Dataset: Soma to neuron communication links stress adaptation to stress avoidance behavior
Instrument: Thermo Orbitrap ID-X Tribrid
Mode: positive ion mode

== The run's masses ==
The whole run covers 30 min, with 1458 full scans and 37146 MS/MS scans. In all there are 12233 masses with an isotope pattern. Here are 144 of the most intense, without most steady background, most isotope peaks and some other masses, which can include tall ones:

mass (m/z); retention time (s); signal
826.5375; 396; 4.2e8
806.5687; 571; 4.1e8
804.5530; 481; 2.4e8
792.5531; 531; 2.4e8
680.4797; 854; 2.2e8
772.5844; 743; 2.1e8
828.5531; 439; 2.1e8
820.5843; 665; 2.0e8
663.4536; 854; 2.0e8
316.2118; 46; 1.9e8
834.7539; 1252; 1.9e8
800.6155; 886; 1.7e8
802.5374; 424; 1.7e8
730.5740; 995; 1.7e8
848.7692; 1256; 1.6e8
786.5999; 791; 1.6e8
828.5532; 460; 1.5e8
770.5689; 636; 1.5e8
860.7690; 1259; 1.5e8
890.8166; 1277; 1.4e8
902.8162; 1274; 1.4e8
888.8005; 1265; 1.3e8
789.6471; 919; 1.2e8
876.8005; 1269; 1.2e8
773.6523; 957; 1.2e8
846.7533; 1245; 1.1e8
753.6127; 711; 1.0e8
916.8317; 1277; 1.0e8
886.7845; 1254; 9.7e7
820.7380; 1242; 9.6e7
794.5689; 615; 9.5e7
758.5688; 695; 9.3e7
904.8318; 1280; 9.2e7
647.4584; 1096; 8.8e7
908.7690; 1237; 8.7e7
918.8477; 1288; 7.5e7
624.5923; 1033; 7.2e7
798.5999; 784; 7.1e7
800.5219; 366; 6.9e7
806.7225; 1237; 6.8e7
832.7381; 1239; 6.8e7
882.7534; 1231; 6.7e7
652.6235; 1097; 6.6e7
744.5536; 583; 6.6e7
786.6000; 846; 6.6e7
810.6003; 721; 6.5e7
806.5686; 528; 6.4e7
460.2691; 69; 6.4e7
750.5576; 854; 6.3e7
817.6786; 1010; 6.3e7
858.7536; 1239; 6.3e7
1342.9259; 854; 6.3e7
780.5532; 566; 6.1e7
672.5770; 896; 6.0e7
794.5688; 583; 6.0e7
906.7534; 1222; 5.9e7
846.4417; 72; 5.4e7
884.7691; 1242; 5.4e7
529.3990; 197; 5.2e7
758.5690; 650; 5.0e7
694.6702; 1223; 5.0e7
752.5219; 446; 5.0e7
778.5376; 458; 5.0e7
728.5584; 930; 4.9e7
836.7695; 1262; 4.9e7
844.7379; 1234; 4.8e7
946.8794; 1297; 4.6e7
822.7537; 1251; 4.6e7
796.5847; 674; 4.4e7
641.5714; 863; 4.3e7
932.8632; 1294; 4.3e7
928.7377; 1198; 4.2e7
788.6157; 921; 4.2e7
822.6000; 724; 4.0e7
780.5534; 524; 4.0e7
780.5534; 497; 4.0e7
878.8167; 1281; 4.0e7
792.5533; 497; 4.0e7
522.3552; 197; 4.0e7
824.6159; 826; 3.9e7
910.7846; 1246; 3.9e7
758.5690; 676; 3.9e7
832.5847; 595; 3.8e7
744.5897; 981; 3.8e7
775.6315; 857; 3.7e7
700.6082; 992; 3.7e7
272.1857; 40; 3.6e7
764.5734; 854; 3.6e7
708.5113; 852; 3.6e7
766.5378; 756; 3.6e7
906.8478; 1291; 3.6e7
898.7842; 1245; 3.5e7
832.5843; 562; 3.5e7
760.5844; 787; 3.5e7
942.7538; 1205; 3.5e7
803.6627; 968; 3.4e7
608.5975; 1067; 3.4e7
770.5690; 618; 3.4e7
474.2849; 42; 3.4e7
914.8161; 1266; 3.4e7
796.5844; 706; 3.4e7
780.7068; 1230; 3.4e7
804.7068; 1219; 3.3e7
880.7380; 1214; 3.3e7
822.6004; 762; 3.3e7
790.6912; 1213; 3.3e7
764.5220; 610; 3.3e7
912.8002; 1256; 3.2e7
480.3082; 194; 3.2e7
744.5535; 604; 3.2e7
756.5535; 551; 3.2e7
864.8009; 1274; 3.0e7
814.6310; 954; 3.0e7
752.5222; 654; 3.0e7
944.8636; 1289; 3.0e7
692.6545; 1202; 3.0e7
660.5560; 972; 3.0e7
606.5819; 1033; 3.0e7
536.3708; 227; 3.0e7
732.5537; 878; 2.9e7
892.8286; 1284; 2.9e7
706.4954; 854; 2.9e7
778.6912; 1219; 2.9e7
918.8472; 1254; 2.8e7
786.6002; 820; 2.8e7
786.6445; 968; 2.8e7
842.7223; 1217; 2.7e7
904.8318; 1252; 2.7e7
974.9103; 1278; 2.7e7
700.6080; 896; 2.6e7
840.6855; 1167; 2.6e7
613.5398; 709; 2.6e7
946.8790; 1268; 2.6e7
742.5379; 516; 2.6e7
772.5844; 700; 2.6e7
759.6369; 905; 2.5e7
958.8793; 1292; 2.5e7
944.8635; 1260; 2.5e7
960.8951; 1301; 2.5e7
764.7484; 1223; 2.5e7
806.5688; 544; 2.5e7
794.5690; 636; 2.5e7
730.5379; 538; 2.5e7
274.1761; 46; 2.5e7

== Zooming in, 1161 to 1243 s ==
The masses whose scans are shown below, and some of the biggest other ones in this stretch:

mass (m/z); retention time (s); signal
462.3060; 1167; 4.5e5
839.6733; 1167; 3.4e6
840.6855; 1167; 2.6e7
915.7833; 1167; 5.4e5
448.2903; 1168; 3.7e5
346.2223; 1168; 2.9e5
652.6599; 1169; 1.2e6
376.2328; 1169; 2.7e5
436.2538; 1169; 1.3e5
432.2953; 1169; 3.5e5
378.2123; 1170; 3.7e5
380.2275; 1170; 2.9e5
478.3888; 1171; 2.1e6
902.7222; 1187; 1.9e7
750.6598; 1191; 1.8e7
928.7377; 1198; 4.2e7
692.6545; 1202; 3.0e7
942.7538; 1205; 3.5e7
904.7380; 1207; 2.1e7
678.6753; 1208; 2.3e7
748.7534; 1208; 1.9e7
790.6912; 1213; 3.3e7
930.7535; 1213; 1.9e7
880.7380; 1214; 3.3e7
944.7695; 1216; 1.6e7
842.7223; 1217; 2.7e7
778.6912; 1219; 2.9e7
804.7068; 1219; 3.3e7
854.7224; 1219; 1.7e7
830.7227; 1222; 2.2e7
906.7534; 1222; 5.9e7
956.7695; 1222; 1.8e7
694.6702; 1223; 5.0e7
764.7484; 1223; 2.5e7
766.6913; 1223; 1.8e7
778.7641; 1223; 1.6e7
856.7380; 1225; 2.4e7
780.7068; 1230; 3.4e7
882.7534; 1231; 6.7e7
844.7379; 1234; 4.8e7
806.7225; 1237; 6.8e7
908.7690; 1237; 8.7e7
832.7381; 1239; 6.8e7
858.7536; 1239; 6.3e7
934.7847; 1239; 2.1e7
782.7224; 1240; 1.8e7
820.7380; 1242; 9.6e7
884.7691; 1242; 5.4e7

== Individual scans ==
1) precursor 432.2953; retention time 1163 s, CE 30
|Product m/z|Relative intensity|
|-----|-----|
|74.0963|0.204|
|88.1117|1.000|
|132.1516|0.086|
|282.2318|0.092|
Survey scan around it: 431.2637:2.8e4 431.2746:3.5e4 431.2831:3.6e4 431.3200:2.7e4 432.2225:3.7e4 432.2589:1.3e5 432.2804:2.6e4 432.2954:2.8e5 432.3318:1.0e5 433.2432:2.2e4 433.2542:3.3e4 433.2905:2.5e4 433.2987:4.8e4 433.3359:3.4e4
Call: Best ion formula, uncertain: C22H42NO7+. This scan alone may not settle the call. Estimated probability 0.71. The spectrum may be mixed.

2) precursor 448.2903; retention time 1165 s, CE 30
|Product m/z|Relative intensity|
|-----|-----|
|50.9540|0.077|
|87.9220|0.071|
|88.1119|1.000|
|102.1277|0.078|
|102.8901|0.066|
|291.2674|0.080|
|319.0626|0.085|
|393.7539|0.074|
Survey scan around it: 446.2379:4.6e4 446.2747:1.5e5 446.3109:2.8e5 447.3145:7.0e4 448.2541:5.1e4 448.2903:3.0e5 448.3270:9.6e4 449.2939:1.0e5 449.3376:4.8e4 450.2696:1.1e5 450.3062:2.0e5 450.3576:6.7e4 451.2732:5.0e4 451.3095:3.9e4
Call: Small ions: 102.1277 C6H16N+, 88.1119 C5H14N+. Tentative formulas, best first: C22H42NO8+, score 0.57.

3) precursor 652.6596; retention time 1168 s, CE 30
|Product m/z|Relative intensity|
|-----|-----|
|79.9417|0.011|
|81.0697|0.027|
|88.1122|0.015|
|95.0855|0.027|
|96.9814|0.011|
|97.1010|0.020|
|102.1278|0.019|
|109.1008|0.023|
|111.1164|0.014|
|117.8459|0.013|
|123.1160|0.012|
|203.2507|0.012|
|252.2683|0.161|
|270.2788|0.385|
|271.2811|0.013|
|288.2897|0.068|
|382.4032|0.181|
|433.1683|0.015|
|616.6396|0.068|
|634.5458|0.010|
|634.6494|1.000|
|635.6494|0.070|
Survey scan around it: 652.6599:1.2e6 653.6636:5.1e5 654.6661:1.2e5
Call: Ion C42H86NO3+, likely [M+H]+ of C42H85NO3; structure open. Estimated probability 0.99. Likely class: Sphingolipids.

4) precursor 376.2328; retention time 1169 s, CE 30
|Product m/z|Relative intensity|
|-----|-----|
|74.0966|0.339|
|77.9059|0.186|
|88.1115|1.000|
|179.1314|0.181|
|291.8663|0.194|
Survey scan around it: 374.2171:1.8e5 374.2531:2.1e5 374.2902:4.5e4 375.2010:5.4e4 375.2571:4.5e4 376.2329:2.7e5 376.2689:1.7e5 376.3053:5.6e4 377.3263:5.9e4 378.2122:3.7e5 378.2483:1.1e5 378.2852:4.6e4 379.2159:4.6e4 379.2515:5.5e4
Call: Best ion formula, uncertain: C18H34NO7+. This scan alone may not settle the call. Estimated probability 0.84.

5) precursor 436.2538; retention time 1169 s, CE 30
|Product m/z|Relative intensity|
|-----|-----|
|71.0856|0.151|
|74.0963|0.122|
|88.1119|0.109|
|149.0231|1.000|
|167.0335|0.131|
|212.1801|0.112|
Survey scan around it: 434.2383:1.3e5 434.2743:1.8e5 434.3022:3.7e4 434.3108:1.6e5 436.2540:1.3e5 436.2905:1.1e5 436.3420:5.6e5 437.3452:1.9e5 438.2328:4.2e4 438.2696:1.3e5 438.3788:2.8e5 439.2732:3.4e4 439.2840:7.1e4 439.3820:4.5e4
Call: Small ions: 88.1119 C5H14N+, 74.0963 C4H12N+, 71.0856 C5H11+. The spectrum may be mixed.

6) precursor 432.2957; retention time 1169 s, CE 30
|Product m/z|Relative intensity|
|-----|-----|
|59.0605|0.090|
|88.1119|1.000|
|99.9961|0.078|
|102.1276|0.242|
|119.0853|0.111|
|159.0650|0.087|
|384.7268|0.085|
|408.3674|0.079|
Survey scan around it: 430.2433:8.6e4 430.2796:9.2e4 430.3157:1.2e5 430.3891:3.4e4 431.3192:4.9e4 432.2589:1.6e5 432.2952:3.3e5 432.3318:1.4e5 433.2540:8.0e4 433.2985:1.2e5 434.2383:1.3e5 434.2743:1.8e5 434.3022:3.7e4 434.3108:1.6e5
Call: Fragment formulas: 119.0853 C9H11+, 102.1276 C6H16N+, 88.1119 C5H14N+. Best ion formula, uncertain: C22H42NO7+. Estimated probability 0.72.
Candidates for C22H38O7 [M+NH4]+, with the chance of each:
  0.14 Ascorbyl palmitate, CCCCCCCCCCCCCCCC(=O)OCC(O)C1OC(=O)C(O)=C1O
  0.86 something else

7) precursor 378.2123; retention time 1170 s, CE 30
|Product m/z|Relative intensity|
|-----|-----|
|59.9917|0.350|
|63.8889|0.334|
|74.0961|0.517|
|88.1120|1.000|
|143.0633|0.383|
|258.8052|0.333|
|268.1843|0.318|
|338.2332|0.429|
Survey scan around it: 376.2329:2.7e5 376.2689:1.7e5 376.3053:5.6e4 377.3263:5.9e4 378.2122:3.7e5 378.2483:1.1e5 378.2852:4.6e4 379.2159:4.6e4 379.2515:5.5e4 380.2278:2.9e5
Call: Best ion formula, uncertain: C17H32NO8+. This scan alone may not settle the call. Much of the strong signal is not assigned to this ion.

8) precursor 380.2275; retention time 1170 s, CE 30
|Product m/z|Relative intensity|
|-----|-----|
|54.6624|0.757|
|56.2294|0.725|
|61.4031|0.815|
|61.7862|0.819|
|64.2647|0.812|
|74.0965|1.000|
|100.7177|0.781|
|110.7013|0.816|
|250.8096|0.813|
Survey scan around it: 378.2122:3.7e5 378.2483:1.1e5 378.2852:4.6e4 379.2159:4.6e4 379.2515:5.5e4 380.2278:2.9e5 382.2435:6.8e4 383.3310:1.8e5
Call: Best ion formula, uncertain: C17H34NO8+. This ion alone may not settle the call. Much of the strong signal is not assigned to this ion.

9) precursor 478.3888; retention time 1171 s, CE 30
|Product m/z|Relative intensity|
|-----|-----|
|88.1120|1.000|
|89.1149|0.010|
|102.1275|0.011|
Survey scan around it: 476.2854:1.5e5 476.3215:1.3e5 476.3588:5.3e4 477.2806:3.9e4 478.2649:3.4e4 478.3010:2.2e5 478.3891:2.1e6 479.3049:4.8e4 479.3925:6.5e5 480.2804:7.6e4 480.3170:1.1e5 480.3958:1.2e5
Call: The ion is C29H52NO4+. Estimated probability 0.91. Likely class: Steroids and steroid derivatives.

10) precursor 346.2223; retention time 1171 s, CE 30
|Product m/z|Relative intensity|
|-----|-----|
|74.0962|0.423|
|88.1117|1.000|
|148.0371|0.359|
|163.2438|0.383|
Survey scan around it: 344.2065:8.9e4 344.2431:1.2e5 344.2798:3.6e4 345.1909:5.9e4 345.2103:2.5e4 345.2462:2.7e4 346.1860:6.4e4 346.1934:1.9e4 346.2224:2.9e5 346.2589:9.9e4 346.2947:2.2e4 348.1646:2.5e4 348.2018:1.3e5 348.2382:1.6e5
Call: Best ion formula, uncertain: C17H32NO6+. This scan alone may not settle the call. Estimated probability 0.88.
Candidates for C17H28O6 [M+NH4]+, with the chance of each:
  0.21 CCCCCCCCCCC(C(=O)O)C1(C(=O)O)CCC(=O)O1
  0.79 something else

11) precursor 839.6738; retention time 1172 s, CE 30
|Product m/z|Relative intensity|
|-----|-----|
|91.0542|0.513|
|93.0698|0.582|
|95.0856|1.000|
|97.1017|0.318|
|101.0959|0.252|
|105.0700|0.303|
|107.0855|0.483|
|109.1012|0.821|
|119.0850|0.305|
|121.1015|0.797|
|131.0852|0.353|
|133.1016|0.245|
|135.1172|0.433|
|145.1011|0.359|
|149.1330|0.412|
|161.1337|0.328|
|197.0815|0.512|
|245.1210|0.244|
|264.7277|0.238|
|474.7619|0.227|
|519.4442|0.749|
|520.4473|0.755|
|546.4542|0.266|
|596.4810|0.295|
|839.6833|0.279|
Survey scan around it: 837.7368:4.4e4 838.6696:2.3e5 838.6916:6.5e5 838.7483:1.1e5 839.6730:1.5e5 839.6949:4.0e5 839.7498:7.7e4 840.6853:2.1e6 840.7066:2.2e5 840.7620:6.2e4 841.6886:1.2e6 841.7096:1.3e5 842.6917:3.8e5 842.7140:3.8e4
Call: Small ions: 109.1012 C8H13+, 107.0855 C8H11+, 95.0856 C7H11+, 93.0698 C7H9+, 91.0542 C7H7+. The spectrum may be mixed.

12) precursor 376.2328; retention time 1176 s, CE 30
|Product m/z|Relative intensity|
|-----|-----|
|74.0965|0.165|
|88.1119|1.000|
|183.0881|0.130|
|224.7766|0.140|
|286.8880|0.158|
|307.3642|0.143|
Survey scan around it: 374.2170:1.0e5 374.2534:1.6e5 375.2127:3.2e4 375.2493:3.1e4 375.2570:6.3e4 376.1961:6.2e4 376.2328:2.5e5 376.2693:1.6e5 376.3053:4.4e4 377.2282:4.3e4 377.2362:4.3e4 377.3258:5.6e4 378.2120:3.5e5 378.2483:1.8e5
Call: Best ion formula, uncertain: C18H34NO7+. This scan alone may not settle the call. Estimated probability 0.84. The spectrum may be mixed.

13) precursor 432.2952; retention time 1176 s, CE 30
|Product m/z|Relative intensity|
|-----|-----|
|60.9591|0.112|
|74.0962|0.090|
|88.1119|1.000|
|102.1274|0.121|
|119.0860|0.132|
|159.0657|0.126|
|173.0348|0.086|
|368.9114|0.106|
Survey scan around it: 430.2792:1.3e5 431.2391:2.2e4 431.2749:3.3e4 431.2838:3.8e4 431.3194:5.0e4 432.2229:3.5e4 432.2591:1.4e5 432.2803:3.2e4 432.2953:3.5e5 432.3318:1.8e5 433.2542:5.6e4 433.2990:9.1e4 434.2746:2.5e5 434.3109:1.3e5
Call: Fragment formulas: 159.0657 C7H11O4+, 119.0860 C9H11+, 102.1274 C6H16N+, 88.1119 C5H14N+, 74.0962 C4H12N+. Best ion formula, uncertain: C22H42NO7+. Estimated probability 0.72. The spectrum may be mixed.
Candidates for C22H38O7 [M+NH4]+, with the chance of each:
  0.14 Ascorbyl palmitate, CCCCCCCCCCCCCCCC(=O)OCC(O)C1OC(=O)C(O)=C1O
  0.86 something else

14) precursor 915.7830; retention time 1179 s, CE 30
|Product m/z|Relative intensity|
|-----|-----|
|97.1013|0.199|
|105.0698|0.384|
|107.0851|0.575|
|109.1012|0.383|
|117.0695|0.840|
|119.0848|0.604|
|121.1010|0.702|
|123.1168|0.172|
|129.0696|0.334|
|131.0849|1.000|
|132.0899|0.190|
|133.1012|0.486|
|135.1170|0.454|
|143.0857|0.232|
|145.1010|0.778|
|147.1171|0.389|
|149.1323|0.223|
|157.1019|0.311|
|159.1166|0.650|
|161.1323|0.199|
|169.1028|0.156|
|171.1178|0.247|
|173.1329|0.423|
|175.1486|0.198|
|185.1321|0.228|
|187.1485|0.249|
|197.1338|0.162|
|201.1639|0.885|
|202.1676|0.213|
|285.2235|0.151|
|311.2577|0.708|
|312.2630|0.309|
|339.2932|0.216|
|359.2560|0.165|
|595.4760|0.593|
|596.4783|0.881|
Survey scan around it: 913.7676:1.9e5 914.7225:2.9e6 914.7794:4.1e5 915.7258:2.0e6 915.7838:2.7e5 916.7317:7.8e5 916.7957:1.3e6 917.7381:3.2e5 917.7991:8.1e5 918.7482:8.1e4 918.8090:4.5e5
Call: Best ion formula, uncertain: C57H104NO7+. The spectrum may be mixed.

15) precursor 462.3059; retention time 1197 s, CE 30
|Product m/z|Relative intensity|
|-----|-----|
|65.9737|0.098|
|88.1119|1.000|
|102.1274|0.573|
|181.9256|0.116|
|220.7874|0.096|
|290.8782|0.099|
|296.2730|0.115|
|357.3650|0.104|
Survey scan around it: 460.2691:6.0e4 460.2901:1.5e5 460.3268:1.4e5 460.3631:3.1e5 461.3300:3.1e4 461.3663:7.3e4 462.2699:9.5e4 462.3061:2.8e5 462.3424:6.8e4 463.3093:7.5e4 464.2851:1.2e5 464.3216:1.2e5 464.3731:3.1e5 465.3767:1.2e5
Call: Small ions: 102.1274 C6H16N+, 88.1119 C5H14N+. Tentative formulas, best first: C23H44NO8+, score 0.43.

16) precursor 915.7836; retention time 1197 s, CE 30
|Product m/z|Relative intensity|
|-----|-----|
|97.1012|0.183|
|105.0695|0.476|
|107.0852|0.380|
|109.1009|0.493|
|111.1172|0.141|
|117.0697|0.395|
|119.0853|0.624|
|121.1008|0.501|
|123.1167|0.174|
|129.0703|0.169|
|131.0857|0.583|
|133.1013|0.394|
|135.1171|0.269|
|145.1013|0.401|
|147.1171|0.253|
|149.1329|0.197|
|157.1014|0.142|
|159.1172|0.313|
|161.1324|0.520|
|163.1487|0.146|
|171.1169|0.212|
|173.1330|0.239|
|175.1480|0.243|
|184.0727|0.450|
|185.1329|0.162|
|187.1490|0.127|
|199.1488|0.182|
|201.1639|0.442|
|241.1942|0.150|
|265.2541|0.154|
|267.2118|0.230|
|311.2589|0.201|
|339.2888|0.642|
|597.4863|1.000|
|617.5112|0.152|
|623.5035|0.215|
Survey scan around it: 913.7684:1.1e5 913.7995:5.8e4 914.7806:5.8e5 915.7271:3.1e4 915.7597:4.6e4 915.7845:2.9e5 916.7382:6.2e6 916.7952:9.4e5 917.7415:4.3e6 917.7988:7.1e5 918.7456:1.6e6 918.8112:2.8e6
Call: Small ions: 161.1324 C12H17+, 131.0857 C10H11+, 121.1008 C9H13+, 119.0853 C9H11+, 109.1009 C8H13+.

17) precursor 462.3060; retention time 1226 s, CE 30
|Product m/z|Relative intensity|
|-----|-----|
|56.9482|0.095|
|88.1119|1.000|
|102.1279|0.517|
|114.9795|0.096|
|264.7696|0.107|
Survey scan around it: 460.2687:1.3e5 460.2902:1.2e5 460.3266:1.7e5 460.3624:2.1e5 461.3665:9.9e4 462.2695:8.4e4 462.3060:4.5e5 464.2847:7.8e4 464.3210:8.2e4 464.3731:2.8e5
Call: Small ions: 102.1279 C6H16N+, 88.1119 C5H14N+. Tentative formulas, best first: C23H44NO8+, score 0.54.

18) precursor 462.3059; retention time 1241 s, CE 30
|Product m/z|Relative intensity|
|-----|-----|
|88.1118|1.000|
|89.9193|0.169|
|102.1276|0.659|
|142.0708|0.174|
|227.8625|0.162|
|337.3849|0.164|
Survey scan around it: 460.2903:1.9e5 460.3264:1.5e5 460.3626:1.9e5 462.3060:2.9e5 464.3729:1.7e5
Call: Small ions: 102.1276 C6H16N+, 88.1118 C5H14N+. Tentative formulas, best first: C23H44NO8+, score 0.25.

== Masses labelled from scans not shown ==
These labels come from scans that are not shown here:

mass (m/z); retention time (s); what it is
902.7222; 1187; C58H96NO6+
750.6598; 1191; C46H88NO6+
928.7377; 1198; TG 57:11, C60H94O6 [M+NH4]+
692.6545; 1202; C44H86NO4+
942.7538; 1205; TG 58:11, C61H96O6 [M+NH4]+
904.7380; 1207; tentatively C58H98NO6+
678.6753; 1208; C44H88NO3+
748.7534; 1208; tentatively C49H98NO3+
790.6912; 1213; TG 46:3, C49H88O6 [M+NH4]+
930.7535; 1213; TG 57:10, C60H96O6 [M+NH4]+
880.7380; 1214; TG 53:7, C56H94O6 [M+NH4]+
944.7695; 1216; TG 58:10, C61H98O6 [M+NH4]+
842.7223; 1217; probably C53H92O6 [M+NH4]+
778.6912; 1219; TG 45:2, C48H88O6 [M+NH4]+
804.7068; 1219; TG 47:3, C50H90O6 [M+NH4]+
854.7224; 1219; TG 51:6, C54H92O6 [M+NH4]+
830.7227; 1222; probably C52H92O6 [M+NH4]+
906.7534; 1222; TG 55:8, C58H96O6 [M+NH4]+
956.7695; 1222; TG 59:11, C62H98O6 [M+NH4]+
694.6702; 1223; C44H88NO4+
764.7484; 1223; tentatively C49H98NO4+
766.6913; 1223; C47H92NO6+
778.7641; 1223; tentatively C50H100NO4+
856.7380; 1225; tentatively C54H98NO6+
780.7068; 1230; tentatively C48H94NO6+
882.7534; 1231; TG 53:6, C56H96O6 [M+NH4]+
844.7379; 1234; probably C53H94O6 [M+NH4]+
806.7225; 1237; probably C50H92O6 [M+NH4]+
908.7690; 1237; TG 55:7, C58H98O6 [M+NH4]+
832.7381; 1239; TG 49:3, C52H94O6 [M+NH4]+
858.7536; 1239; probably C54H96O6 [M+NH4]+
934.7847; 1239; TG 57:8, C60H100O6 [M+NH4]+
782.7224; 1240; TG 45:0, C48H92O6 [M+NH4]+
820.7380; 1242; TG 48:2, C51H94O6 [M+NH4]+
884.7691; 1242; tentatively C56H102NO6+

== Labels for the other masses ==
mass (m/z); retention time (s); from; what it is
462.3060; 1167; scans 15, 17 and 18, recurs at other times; not assigned (perhaps background, or a peak's tail)
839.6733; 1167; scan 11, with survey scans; probably an isotope peak of 838.6697
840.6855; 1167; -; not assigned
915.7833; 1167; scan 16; not assigned
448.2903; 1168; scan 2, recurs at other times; not assigned (perhaps background, or a peak's tail)
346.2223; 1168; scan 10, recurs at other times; tentatively C17H32NO6+ (perhaps background, or a peak's tail)
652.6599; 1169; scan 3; probably C42H85NO3 [M+H]+
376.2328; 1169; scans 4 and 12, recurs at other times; tentatively C18H34NO7+ (perhaps background, or a peak's tail)
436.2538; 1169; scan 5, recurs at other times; not assigned (perhaps background, or a peak's tail)
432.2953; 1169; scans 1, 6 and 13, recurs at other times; tentatively C22H42NO7+ (the spectrum may be mixed) (perhaps background, or a peak's tail)
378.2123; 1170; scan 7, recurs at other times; tentatively C17H32NO8+ (the spectrum may be mixed) (perhaps background, or a peak's tail)
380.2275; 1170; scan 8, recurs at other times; tentatively C17H34NO8+ (the spectrum may be mixed) (perhaps background, or a peak's tail)
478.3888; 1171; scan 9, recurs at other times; C29H52NO4+ (perhaps background, or a peak's tail)